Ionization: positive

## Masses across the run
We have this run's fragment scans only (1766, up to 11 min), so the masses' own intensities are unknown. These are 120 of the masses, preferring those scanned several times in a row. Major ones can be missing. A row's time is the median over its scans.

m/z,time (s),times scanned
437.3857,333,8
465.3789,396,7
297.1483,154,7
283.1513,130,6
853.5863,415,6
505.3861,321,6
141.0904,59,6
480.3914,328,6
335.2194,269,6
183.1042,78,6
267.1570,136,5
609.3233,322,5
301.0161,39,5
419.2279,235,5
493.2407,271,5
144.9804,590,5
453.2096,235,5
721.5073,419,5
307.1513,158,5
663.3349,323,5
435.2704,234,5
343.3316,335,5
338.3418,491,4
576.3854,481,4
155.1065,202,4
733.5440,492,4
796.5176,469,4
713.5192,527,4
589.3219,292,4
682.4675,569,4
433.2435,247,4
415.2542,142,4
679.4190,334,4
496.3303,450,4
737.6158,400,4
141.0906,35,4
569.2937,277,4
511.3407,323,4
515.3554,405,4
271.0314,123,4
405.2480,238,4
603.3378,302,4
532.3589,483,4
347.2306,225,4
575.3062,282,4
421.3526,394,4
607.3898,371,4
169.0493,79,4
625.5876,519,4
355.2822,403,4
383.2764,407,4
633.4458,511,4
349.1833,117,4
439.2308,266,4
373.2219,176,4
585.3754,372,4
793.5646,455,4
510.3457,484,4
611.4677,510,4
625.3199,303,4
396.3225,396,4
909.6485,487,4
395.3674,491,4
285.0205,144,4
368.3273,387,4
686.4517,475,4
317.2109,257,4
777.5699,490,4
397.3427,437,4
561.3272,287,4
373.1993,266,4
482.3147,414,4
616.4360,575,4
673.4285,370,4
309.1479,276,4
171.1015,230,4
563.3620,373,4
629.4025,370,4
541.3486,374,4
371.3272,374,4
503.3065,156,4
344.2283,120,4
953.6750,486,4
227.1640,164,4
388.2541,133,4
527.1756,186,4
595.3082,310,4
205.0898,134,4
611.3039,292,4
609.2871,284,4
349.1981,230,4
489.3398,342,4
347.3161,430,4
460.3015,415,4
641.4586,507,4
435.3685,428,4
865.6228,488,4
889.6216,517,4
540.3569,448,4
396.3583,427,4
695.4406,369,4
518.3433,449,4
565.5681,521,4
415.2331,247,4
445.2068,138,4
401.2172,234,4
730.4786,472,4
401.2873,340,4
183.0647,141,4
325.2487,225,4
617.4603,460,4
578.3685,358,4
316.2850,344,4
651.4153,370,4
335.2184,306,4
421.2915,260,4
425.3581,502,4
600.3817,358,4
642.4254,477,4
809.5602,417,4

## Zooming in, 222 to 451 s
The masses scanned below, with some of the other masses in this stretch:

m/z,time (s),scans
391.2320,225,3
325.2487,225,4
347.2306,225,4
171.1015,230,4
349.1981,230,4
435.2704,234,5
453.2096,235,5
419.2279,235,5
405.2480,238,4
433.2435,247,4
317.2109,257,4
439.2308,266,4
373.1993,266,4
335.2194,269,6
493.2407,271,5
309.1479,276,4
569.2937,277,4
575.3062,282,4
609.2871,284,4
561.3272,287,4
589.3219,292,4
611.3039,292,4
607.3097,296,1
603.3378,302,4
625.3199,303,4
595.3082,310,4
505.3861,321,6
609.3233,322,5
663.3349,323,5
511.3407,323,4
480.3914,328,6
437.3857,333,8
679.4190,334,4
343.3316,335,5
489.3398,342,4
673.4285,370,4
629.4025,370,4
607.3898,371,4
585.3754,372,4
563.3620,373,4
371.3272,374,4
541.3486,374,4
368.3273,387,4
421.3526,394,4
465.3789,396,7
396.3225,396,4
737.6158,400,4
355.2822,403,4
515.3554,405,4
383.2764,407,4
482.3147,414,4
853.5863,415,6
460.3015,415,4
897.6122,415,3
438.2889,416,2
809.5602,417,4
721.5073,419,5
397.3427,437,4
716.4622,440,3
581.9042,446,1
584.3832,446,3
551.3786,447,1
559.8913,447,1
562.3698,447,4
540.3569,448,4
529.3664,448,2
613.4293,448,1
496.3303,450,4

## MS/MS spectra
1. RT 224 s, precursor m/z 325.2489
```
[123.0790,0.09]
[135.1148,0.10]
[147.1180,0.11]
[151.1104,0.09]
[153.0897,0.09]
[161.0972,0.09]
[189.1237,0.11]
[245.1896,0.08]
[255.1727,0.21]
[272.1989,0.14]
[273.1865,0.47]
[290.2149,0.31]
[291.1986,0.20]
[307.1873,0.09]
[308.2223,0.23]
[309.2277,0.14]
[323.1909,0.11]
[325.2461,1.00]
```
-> Losses from the precursor: NH3 to 308.2223. Formula: undetermined. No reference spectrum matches.

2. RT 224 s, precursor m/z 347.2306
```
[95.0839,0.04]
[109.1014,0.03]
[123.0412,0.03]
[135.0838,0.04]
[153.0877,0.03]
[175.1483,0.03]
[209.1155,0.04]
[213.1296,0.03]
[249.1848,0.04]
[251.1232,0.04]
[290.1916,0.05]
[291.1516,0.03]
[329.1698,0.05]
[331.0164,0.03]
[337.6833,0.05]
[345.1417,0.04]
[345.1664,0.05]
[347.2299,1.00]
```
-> The ion is C18H32N2NaO3+. This ion alone may not settle the call.

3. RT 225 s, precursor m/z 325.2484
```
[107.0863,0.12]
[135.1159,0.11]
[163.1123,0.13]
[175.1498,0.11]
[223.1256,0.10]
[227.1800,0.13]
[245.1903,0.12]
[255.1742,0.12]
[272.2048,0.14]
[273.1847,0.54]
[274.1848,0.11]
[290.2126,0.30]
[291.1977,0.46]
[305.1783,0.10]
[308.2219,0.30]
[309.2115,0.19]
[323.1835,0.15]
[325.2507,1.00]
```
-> Losses from the precursor: NH3 to 308.2219. Small ions: 163.1123 C11H15O+. Formula: undetermined. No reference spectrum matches.

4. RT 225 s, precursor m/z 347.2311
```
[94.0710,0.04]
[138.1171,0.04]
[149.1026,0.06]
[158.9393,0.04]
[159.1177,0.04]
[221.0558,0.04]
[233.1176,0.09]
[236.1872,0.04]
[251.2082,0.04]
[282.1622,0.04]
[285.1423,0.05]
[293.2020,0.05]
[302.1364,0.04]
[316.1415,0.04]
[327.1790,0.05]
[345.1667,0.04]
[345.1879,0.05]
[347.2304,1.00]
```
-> Ion formula probably C18H32N2NaO3+. This ion alone may not settle the call.

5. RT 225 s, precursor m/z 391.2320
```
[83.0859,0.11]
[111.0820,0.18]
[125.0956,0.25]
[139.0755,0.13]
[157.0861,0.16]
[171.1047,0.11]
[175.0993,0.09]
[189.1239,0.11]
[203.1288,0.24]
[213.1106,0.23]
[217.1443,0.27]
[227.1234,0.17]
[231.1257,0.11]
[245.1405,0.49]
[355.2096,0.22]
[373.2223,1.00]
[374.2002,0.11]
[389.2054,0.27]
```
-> Ion formula probably C19H35O8+. A better scan would help confirm this.

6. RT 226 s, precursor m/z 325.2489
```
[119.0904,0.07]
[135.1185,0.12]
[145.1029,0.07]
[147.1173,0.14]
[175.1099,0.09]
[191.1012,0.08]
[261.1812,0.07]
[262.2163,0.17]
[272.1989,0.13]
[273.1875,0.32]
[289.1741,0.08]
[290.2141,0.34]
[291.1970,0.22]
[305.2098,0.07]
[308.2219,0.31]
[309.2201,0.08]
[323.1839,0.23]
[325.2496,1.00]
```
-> Ion formula probably C18H33N2O3+.

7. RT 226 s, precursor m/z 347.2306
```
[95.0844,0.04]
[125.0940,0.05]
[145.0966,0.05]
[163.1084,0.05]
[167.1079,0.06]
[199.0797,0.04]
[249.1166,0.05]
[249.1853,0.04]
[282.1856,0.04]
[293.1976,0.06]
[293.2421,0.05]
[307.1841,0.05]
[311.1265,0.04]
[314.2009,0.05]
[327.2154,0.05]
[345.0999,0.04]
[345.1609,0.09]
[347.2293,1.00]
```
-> The ion is C18H32N2NaO3+. This ion alone may not settle the call.

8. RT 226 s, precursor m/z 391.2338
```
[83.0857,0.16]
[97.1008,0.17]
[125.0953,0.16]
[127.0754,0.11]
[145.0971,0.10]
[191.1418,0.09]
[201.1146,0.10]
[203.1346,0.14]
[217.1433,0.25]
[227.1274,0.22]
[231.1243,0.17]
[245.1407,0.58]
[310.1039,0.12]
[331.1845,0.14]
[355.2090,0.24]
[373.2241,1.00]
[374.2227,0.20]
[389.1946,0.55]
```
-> Ion formula probably C19H35O8+. A better scan would help confirm this.

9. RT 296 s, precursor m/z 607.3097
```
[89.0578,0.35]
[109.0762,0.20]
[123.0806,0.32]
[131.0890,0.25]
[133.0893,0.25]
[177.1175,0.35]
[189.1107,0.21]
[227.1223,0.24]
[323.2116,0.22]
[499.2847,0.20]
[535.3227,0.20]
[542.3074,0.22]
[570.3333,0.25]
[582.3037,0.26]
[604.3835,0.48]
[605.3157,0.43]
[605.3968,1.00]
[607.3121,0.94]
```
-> Small ions: 123.0806 C8H11O+, 109.0762 C6H9N2+. Formula: undetermined. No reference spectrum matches.

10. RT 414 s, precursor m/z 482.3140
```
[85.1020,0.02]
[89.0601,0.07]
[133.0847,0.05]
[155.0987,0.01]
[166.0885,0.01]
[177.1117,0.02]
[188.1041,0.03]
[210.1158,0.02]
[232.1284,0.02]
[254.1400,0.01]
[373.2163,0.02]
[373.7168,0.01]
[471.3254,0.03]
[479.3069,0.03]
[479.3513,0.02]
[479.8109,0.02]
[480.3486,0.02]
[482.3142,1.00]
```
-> Small ions: 89.0601 C4H9O2+. Formula: undetermined. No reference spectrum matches.

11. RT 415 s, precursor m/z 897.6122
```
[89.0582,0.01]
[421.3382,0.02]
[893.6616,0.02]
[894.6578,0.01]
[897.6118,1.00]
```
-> Ion formula probably C44H90NaO16+. This ion alone may not settle the call.

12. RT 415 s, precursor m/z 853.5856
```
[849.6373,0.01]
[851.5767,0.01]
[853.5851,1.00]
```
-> Ion formula probably C42H86NaO15+. This ion alone may not settle the call.

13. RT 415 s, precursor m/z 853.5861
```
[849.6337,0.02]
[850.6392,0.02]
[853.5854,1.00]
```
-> Ion formula probably C42H86NaO15+. This ion alone may not settle the call.

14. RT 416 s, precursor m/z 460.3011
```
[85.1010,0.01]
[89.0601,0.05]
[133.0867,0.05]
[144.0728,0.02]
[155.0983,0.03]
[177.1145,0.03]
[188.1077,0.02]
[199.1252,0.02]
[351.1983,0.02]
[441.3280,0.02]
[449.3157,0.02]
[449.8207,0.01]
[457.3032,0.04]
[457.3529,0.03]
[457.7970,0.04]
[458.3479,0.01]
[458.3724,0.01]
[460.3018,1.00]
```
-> Small ions: 89.0601 C4H9O2+, 85.1010 C6H13+. Formula: undetermined. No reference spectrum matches.

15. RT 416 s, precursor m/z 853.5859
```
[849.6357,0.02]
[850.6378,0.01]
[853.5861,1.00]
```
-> Ion formula probably C42H86NaO15+. This ion alone may not settle the call.

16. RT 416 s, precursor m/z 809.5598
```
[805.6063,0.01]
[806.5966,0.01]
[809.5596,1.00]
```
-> Ion formula probably C40H82NaO14+. This ion alone may not settle the call.

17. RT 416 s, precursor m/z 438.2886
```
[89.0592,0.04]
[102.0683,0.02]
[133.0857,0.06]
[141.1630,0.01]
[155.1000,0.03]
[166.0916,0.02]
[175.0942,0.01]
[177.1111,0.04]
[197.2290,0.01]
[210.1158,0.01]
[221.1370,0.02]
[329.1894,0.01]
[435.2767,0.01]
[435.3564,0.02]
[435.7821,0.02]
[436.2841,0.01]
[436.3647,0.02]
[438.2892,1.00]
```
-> Small ions: 141.1630 C10H21+, 133.0857 C6H13O3+, 89.0592 C4H9O2+. Formula: undetermined. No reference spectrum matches.

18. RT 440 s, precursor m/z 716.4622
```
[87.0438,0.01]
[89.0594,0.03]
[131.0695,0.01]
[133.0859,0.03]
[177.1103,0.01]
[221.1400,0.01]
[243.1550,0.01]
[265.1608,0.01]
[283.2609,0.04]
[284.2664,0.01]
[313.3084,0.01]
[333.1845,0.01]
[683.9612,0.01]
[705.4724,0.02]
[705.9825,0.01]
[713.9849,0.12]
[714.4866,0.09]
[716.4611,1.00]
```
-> Ion formula probably C34H70NO12S+. A better scan would help confirm this.

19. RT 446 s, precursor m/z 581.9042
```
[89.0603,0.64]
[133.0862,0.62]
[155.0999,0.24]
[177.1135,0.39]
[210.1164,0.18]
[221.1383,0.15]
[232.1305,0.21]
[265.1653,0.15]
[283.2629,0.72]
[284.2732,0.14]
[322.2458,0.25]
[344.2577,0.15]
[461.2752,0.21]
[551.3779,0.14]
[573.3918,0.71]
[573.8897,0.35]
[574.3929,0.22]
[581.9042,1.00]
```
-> Small ions: 133.0862 C6H13O3+, 89.0603 C4H9O2+. Formula: undetermined. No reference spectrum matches.

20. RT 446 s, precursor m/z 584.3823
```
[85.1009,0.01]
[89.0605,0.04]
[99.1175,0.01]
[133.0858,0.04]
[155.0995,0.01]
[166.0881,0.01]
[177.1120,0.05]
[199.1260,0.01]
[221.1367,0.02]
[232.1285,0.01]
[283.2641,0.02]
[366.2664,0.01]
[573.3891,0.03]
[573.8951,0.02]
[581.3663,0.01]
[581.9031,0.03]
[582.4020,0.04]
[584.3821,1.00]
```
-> Small ions: 133.0858 C6H13O3+, 99.1175 C7H15+, 85.1009 C6H13+. Formula: undetermined. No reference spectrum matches.

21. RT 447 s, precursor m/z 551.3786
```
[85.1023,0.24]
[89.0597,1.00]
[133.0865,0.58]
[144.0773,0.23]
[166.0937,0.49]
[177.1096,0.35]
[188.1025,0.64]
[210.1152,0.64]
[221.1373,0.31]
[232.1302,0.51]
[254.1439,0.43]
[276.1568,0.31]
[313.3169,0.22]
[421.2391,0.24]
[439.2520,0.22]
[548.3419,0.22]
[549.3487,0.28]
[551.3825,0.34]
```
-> Small ions: 133.0865 C6H13O3+, 89.0597 C4H9O2+. Formula: undetermined. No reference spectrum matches.

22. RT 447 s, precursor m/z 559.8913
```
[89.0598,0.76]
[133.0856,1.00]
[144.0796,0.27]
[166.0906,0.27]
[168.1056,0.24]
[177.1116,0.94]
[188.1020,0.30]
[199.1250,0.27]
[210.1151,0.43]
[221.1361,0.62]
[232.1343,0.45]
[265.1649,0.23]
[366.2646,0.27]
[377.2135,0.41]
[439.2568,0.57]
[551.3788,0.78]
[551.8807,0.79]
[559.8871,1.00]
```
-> Small ions: 89.0598 C4H9O2+. Formula: undetermined. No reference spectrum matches.

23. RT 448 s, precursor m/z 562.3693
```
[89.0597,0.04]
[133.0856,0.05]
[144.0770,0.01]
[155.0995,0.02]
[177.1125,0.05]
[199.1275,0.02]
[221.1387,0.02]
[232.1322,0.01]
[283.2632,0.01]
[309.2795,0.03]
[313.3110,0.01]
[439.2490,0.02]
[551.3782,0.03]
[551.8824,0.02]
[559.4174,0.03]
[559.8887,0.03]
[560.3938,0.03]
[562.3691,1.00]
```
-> Small ions: 89.0597 C4H9O2+. Formula: undetermined. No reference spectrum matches.

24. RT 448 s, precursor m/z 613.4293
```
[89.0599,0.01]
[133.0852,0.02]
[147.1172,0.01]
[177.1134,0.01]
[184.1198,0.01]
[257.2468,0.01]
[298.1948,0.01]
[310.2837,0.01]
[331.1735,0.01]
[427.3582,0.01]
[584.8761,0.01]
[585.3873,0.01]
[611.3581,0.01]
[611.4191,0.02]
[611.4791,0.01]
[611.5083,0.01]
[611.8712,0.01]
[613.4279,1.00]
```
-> Ion formula probably C32H62NaO9+. A better scan would help confirm this.

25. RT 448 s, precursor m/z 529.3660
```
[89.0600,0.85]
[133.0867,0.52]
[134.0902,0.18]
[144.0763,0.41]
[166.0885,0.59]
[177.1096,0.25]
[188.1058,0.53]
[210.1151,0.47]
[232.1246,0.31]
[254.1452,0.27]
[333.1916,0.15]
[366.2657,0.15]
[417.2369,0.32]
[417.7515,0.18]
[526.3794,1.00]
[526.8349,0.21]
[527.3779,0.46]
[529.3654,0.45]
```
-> Small ions: 144.0763 C5H10N3O2+, 89.0600 C4H9O2+. Formula: undetermined. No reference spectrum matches.

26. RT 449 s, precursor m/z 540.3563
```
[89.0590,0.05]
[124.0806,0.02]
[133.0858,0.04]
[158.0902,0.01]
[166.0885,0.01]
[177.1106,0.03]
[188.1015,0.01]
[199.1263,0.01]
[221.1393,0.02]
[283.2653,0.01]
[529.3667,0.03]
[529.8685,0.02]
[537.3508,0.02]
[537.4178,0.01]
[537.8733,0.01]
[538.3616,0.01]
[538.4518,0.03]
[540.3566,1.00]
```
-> Small ions: 133.0858 C6H13O3+, 89.0590 C4H9O2+. Formula: undetermined. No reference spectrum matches.

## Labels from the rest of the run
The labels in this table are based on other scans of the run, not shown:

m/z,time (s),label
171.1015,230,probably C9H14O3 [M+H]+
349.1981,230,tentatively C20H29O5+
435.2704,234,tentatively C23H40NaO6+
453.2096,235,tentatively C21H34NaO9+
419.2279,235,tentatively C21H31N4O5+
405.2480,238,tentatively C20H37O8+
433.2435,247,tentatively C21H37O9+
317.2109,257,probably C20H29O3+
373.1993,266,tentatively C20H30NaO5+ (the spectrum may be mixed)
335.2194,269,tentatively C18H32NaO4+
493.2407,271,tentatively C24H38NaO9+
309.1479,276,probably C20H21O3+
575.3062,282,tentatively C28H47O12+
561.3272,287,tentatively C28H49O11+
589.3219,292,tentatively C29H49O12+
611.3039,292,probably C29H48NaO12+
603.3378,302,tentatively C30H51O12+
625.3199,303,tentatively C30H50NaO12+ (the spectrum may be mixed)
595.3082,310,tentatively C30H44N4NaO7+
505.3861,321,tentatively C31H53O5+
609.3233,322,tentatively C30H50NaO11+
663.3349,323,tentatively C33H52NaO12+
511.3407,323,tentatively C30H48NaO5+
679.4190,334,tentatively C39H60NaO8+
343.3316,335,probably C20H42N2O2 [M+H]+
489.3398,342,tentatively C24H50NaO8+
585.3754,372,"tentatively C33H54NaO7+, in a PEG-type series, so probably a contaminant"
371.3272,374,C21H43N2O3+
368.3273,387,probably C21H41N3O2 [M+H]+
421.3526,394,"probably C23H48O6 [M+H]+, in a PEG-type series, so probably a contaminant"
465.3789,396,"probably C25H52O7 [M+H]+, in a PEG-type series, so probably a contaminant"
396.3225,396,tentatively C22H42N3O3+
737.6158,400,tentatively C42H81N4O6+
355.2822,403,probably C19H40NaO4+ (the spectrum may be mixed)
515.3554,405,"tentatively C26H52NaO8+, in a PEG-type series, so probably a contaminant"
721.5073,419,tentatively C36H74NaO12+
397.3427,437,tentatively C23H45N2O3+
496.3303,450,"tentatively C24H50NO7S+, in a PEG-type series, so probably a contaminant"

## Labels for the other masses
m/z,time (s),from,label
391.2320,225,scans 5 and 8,tentatively C19H35O8+
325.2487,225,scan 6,tentatively C18H33N2O3+
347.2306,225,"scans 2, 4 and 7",probably C18H32N2NaO3+
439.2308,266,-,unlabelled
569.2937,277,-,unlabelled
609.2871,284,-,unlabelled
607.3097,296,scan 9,unlabelled
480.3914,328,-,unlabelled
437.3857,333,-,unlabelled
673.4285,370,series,"probably an ethoxylated polymer, one of a series 44.026 Da apart in neutral mass"
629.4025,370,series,"probably an ethoxylated polymer, one of a series 44.026 Da apart in neutral mass"
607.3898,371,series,"probably an ethoxylated polymer, one of a series 44.026 Da apart in neutral mass"
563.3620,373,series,"probably an ethoxylated polymer, one of a series 44.026 Da apart in neutral mass"
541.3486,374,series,"probably an ethoxylated polymer, one of a series 44.026 Da apart in neutral mass"
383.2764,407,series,"probably an ethoxylated polymer, one of a series 44.026 Da apart in neutral mass"
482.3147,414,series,"probably an ethoxylated polymer, one of a series 44.026 Da apart in neutral mass"
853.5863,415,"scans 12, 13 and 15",tentatively C42H86NaO15+
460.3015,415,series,"probably an ethoxylated polymer, one of a series 44.026 Da apart in neutral mass"
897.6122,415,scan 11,tentatively C44H90NaO16+
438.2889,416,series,"probably an ethoxylated polymer, one of a series 44.026 Da apart in neutral mass"
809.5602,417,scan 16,tentatively C40H82NaO14+
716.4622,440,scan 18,"tentatively C34H70NO12S+, in a PEG-type series, so probably a contaminant"
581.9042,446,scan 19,unlabelled
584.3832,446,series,"probably an ethoxylated polymer, one of a series 44.026 Da apart in neutral mass"
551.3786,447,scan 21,unlabelled
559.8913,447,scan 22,unlabelled
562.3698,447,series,"probably an ethoxylated polymer, one of a series 44.026 Da apart in neutral mass"
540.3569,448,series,"probably an ethoxylated polymer, one of a series 44.026 Da apart in neutral mass"
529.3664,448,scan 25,unlabelled
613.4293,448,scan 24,tentatively C32H62NaO9+